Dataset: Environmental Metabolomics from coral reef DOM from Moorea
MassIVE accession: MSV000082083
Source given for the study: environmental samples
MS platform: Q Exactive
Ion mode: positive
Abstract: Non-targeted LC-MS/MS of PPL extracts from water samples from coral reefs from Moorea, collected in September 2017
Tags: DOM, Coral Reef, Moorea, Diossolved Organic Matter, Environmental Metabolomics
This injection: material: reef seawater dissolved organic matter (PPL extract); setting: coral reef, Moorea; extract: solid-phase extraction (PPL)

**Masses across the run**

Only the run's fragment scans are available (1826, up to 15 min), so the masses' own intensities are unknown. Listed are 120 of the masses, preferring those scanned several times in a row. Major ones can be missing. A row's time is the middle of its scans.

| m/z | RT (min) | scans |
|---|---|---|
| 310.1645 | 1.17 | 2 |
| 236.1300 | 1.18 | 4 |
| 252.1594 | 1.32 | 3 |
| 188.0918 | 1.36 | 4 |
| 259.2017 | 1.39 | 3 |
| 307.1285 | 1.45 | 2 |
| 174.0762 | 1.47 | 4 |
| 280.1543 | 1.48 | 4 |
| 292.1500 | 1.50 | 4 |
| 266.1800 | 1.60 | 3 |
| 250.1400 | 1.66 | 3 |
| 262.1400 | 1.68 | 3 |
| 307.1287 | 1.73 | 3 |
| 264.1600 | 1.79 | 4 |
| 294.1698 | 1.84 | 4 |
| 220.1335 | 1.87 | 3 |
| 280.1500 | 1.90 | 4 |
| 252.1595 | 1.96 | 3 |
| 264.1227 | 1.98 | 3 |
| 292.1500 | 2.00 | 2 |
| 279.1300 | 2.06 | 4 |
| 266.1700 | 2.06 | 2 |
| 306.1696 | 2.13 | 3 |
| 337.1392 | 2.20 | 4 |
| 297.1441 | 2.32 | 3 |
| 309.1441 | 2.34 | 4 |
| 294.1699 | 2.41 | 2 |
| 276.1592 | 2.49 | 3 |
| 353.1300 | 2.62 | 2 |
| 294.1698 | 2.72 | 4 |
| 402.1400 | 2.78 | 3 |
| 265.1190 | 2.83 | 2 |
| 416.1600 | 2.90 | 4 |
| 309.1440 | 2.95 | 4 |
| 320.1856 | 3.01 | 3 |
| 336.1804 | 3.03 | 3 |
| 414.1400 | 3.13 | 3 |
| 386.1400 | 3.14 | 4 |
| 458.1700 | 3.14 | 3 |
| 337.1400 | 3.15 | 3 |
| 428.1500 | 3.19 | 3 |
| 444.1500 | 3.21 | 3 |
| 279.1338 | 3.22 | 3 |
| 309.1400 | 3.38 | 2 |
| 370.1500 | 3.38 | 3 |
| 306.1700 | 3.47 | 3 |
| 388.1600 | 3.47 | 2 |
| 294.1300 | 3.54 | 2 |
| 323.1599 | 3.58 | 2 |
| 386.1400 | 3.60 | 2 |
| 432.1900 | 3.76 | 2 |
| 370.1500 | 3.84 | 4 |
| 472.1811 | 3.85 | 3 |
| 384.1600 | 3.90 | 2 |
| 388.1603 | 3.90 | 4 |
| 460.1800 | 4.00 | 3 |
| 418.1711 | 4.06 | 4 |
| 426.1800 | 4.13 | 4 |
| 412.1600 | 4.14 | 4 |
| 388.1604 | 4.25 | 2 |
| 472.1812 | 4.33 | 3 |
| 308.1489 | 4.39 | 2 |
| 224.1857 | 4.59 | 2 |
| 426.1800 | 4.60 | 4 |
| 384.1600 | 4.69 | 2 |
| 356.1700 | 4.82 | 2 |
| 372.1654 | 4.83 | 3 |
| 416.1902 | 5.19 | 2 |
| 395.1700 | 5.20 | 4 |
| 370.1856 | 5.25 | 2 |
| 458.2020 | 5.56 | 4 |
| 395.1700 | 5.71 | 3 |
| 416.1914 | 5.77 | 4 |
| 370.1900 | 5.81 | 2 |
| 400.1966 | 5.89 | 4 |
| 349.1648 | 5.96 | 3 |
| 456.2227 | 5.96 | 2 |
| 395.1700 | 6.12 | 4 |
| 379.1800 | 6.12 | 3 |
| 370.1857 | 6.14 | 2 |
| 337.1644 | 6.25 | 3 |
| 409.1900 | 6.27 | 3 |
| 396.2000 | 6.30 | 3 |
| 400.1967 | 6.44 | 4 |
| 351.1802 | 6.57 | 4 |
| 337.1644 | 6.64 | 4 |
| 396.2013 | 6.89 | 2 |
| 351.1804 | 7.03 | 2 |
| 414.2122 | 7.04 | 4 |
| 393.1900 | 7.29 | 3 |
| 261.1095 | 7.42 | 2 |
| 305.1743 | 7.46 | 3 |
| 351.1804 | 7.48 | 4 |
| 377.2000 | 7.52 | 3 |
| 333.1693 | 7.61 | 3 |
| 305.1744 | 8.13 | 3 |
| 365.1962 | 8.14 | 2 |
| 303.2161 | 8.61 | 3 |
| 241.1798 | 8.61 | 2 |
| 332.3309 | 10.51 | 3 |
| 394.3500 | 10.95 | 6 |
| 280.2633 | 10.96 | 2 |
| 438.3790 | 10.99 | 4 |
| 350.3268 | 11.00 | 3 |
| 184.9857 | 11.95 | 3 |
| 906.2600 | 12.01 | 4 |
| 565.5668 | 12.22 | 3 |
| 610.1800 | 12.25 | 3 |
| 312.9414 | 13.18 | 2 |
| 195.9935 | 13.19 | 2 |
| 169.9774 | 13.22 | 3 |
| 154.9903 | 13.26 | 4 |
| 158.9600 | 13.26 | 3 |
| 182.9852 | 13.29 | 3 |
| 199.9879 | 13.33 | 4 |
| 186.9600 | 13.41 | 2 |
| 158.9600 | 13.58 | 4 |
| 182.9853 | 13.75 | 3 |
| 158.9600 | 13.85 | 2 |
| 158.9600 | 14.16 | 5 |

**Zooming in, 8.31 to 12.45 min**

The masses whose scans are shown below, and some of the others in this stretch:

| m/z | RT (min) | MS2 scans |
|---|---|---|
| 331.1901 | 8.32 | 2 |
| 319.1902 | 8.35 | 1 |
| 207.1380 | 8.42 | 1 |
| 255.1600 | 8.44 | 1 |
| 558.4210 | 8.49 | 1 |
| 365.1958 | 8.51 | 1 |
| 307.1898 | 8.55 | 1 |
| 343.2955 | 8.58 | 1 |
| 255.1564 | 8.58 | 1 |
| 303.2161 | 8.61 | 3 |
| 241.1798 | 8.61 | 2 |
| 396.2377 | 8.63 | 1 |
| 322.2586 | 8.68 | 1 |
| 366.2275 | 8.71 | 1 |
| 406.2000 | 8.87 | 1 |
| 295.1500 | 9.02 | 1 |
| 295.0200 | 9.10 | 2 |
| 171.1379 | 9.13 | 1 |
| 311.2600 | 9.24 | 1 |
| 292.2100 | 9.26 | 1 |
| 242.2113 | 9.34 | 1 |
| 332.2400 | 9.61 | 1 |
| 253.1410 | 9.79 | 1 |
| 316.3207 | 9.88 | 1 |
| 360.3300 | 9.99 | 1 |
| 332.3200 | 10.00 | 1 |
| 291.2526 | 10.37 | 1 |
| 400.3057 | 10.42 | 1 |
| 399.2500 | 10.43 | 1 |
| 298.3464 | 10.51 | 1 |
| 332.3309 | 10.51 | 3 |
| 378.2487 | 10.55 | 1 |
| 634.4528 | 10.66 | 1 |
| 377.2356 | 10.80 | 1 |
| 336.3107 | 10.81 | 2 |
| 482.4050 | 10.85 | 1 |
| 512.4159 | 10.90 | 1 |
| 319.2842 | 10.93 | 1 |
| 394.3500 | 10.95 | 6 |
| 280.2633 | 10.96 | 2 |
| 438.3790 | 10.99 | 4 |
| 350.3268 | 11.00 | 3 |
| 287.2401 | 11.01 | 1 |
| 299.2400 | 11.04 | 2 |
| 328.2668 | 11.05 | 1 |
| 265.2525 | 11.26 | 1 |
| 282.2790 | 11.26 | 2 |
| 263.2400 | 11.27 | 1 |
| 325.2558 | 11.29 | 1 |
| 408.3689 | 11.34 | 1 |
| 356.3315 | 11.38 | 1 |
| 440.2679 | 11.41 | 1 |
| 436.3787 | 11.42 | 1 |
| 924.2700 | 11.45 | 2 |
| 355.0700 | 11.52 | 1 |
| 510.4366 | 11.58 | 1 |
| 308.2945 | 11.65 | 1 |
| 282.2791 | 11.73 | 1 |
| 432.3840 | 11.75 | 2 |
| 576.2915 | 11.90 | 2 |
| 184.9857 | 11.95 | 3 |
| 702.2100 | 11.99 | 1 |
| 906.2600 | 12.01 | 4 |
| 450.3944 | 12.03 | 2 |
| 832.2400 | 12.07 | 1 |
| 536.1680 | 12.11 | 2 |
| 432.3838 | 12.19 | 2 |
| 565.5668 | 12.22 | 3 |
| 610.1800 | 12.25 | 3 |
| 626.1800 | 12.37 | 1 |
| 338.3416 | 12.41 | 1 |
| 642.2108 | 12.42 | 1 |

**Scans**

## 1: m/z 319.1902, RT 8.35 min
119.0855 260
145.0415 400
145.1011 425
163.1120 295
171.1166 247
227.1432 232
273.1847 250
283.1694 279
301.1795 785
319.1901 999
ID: Low-mass fragments fit 171.1166 C13H15+, 163.1120 C11H15O+, 145.1011 C11H13+, 119.0855 C9H11+.

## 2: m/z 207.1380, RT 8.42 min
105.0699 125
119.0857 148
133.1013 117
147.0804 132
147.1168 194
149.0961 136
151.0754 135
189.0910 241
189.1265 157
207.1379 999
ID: Low-mass fragments fit 151.0754 C9H11O2+, 149.0961 C10H13O+, 147.1168 C11H15+, 133.1013 C10H13+, 119.0857 C9H11+, 105.0699 C8H9+.

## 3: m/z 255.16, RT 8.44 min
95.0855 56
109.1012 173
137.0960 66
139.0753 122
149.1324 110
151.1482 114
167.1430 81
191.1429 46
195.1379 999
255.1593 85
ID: Low-mass fragments fit 167.1430 C11H19O+, 151.1482 C11H19+, 149.1324 C11H17+, 137.0960 C9H13O+, 109.1012 C8H13+, 95.0855 C7H11+.

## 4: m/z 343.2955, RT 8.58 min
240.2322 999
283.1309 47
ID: No confident match or formula.

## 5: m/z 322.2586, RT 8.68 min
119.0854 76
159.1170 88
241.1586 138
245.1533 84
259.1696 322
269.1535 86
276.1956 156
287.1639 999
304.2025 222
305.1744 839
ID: Low-mass fragments fit 119.0854 C9H11+.

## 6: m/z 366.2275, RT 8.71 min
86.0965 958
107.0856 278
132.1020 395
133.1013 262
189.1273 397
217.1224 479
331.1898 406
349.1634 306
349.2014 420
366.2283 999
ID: Low-mass fragments fit 133.1013 C10H13+, 132.1020 C6H14NO2+, 107.0856 C8H11+, 86.0965 C5H12N+.

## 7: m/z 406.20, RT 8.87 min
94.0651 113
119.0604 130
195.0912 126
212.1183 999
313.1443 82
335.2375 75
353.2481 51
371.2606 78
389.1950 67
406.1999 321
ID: Low-mass fragments fit 119.0604 C7H7N2+, 94.0651 C6H8N+.

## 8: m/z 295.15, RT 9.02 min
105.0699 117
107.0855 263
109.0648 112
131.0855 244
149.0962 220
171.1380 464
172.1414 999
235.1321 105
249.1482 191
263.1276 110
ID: Low-mass fragments fit 171.1380 C10H19O2+, 131.0855 C10H11+, 109.0648 C7H9O+, 107.0855 C8H11+, 105.0699 C8H9+.

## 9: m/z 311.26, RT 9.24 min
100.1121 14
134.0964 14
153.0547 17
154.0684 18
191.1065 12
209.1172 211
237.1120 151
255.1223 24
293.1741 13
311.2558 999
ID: Low-mass fragments fit 100.1121 C6H14N+.

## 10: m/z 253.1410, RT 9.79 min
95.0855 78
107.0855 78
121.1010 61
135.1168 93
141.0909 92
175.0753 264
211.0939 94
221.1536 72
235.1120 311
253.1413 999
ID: Low-mass fragments fit 141.0909 C8H13O2+, 95.0855 C7H11+.

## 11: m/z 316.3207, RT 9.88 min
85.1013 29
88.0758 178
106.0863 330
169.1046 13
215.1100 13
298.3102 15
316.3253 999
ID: Low-mass fragments fit 106.0863 C4H12NO2+, 88.0758 C4H10NO+, 85.1013 C6H13+.

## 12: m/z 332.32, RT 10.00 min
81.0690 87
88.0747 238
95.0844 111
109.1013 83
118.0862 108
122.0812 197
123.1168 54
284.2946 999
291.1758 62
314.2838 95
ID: Low-mass fragments fit 123.1168 C9H15+, 122.0812 C4H12NO3+, 118.0862 C5H12NO2+, 109.1013 C8H13+.

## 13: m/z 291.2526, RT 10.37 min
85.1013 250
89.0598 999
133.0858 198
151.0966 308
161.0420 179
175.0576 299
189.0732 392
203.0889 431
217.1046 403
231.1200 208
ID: Low-mass fragments fit 151.0966 C6H15O4+, 133.0858 C6H13O3+, 89.0598 C4H9O2+, 85.1013 C6H13+.

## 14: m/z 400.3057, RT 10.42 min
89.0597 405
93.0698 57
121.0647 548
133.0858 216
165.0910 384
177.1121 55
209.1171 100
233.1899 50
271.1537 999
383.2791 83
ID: C22H38O5, [M+NH4]+: misoprostol or an isomer (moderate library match). O=C(CCCCCCC1C(=O)CC(O)C1C=CCC(C)(O)CCCC)OC The spectrum does not separate it from Unoprostone (CCCCCCCC(=O)CCC1C(O)CC(O)C1CC=CCCCC(=O)O). Belongs to Lipids and lipid-like molecules > Fatty Acyls.
Assigned peaks: 121.0647: C8H9O+; 165.0910: C10H13O2+; 271.1537: C14H23O5+

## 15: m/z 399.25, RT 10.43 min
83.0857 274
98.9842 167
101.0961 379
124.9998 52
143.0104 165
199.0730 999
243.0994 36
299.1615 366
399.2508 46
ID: Level 2: Tri(butoxyethyl)phosphate | C18H39O7P | [M+H]+ | CCCCOCCOP(=O)(OCCOCCCC)OCCOCCCC. (Organic acids and derivatives > Organic phosphoric acids and derivatives).
Assigned peaks: 83.0857: C6H11+; 98.9842: H4O4P+; 101.0961: C6H13O+ from *CCOCCCC; 124.9998: C2H6O4P+; 143.0104: C2H8O5P+; 199.0730: C6H16O5P+; 243.0994: C8H20O6P+; 299.1615: C12H28O6P+ from *OP(=O)(OCCOCCCC)OCCOCCCC; 399.2508: C18H40O7P+ (precursor)

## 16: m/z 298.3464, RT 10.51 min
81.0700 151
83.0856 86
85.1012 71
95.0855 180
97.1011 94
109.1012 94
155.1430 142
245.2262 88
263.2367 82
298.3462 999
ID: Low-mass fragments fit 97.1011 C7H13+, 95.0855 C7H11+, 85.1012 C6H13+, 83.0856 C6H11+, 81.0700 C6H9+.

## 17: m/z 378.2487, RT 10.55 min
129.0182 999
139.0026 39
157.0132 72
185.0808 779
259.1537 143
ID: Putatively Tributyl citrate (C18H32O7, [M+NH4]+): C(O)(CC(=O)OCCCC)(CC(=O)OCCCC)C(=O)OCCCC. Belongs to Carboxylic acids and derivatives.
Assigned peaks: 129.0182: C5H5O4+; 157.0132: C6H5O5+; 185.0808: C9H13O4+; 259.1537: C13H23O5+

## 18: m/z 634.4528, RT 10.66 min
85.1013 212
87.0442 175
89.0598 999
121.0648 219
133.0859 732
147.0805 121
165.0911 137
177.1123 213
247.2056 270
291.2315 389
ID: [M+NH4]+ of Nonoxynol-9 (C33H60O10); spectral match. CCCCCCCCCc1ccc(OCCOCCOCCOCCOCCOCCOCCOCCOCCO)cc1. Compound class: Phenol ethers.
Assigned peaks: 85.1013: C6H13+ from *CCCCCC; 87.0442: C4H7O2+; 89.0598: C4H9O2+ from *CCOCCO; 121.0648: C8H9O+; 133.0859: C6H13O3+ from *CCOCCOCCO; 147.0805: C10H11O+; 165.0911: C10H13O2+; 177.1123: C8H17O4+ from *CCOCCOCCOCCO; 247.2056: C17H27O+ from *CCOc1ccc(CCCCCCCCC)cc1; 291.2315: C19H31O2+ from *CCOCCOc1ccc(CCCCCCCCC)cc1

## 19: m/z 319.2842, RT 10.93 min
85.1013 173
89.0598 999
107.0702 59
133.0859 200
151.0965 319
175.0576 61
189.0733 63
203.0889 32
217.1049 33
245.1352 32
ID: Level 3: C18H38O4 | [M+H]+ | Triethylene Glycol Monododecyl Ether or isomer | CCCCCCCCCCCCOCCOCCOCCO Chain isomers are possible.
Assigned peaks: 85.1013: C6H13+; 107.0702: C4H11O3+; 151.0965: C6H15O4+

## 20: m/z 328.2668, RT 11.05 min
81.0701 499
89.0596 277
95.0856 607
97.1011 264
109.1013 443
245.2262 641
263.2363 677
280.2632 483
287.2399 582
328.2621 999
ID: Low-mass fragments fit 109.1013 C8H13+, 97.1011 C7H13+, 95.0856 C7H11+, 89.0596 C4H9O2+, 81.0701 C6H9+.

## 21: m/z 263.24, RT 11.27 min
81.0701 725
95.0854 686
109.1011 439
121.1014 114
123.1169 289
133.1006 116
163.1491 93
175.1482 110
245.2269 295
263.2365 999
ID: Unknown.

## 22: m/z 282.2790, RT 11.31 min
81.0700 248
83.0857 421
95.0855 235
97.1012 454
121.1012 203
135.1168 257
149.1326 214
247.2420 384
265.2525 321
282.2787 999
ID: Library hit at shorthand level: FA 18:1 amide | C18H35NO | [M+H]+. Class: fatty acid amide.
Assigned peaks: 81.0700: C6H9+; 83.0857: C6H11+; 95.0855: C7H11+; 97.1012: C7H13+; 121.1012: C9H13+; 135.1168: C10H15+; 149.1326: C11H17+; 247.2420: C18H31+; 265.2525: C18H33O+; 282.2787: C18H36NO+ (precursor)

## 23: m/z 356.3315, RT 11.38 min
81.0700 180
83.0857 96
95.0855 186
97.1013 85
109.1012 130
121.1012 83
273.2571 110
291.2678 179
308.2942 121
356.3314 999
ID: Low-mass fragments fit 121.1012 C9H13+, 109.1012 C8H13+, 97.1013 C7H13+, 95.0855 C7H11+, 83.0857 C6H11+, 81.0700 C6H9+.

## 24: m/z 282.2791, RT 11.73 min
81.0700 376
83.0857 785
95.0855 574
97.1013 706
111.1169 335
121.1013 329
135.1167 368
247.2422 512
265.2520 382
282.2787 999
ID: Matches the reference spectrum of FA 18:1 amide: C18H35NO, ion [M+H]+. Compound class: fatty acid amide.
Assigned peaks: 81.0700: C6H9+; 83.0857: C6H11+; 95.0855: C7H11+; 97.1013: C7H13+; 111.1169: C8H15+; 121.1013: C9H13+; 135.1167: C10H15+; 247.2422: C18H31+; 265.2520: C18H33O+; 282.2787: C18H36NO+ (precursor)

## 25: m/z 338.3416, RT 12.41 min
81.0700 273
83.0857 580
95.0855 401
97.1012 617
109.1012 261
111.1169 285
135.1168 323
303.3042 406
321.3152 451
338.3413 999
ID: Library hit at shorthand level: FA 22:1 amide | C22H43NO | [M+H]+. Belongs to fatty acid amide.
Assigned peaks: 81.0700: C6H9+; 83.0857: C6H11+; 95.0855: C7H11+; 97.1012: C7H13+; 109.1012: C8H13+; 111.1169: C8H15+; 135.1168: C10H15+; 303.3042: C22H39+; 321.3152: C22H41O+; 338.3413: C22H44NO+ (precursor)

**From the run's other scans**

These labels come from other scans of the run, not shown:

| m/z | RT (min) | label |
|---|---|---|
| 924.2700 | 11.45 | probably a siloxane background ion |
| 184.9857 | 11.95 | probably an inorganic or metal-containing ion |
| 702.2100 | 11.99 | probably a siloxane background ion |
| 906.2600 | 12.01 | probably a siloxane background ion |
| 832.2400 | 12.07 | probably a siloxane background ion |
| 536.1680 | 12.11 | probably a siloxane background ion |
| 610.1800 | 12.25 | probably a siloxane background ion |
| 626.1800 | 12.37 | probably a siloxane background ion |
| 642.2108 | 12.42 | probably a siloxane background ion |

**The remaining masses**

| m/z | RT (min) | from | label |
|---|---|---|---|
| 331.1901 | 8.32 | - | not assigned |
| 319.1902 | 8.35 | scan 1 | not assigned |
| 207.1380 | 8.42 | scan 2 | not assigned |
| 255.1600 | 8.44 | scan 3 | not assigned |
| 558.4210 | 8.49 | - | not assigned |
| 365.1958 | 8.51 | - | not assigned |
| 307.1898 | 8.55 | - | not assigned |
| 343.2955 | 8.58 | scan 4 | not assigned |
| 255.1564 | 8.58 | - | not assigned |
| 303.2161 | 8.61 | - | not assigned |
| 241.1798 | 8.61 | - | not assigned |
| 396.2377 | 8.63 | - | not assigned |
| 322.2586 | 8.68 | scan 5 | not assigned |
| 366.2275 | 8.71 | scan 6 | not assigned |
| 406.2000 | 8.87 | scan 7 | not assigned |
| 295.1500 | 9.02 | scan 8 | not assigned |
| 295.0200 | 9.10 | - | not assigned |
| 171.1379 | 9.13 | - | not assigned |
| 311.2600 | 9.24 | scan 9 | not assigned |
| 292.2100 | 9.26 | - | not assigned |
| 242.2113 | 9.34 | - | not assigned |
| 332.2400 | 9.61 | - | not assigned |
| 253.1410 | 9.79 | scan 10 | not assigned |
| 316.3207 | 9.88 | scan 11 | not assigned |
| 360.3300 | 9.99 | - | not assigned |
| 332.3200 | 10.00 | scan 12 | not assigned |
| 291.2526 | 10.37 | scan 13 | not assigned |
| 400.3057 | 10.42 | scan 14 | tentatively misoprostol or an isomer, C22H38O5 [M+NH4]+ |
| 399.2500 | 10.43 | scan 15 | putatively Tri(butoxyethyl)phosphate, C18H39O7P [M+H]+, usually a lab contaminant |
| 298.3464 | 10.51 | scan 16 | not assigned |
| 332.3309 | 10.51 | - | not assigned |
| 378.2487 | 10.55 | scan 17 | putatively Tributyl citrate, C18H32O7 [M+NH4]+, usually a lab contaminant |
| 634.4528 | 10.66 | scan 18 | putatively Nonoxynol-9, C33H60O10 [M+NH4]+, usually a lab contaminant |
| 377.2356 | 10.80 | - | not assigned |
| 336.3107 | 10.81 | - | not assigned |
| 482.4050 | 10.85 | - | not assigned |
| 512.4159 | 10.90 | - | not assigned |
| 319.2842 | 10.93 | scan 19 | tentatively Triethylene Glycol Monododecyl Ether or an isomer, C18H38O4 [M+H]+, usually a lab contaminant |
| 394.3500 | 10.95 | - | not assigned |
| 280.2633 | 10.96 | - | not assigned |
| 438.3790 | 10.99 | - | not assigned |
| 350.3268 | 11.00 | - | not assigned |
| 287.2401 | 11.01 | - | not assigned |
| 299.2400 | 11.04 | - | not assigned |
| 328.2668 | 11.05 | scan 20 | not assigned |
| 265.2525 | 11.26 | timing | probably [M+H-NH3]+ of the molecule that gives 282.2790 (putatively FA 18:1 amide), usually a lab contaminant |
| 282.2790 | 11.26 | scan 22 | putatively FA 18:1 amide, C18H35NO [M+H]+, usually a lab contaminant |
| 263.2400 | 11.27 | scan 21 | not assigned |
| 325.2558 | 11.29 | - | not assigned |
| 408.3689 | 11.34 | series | probably a PEG-type polymer or detergent, one of a series with steps of C2H4O |
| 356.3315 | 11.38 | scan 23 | not assigned |
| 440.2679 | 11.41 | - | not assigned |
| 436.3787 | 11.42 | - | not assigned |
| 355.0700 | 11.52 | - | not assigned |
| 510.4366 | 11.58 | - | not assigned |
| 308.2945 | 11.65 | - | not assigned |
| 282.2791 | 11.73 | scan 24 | putatively FA 18:1 amide, C18H35NO [M+H]+, usually a lab contaminant |
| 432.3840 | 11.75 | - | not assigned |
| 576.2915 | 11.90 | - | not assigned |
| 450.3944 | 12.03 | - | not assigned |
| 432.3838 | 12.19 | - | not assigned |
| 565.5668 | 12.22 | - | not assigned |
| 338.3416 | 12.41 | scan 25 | putatively FA 22:1 amide, C22H43NO [M+H]+, usually a lab contaminant |

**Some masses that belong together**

- At 11.26 min, 2 masses probably come from one molecule, putatively FA 18:1 amide (C18H35NO), usually a lab contaminant: 282.2790 [M+H]+ and 265.2525 [M+H-NH3]+.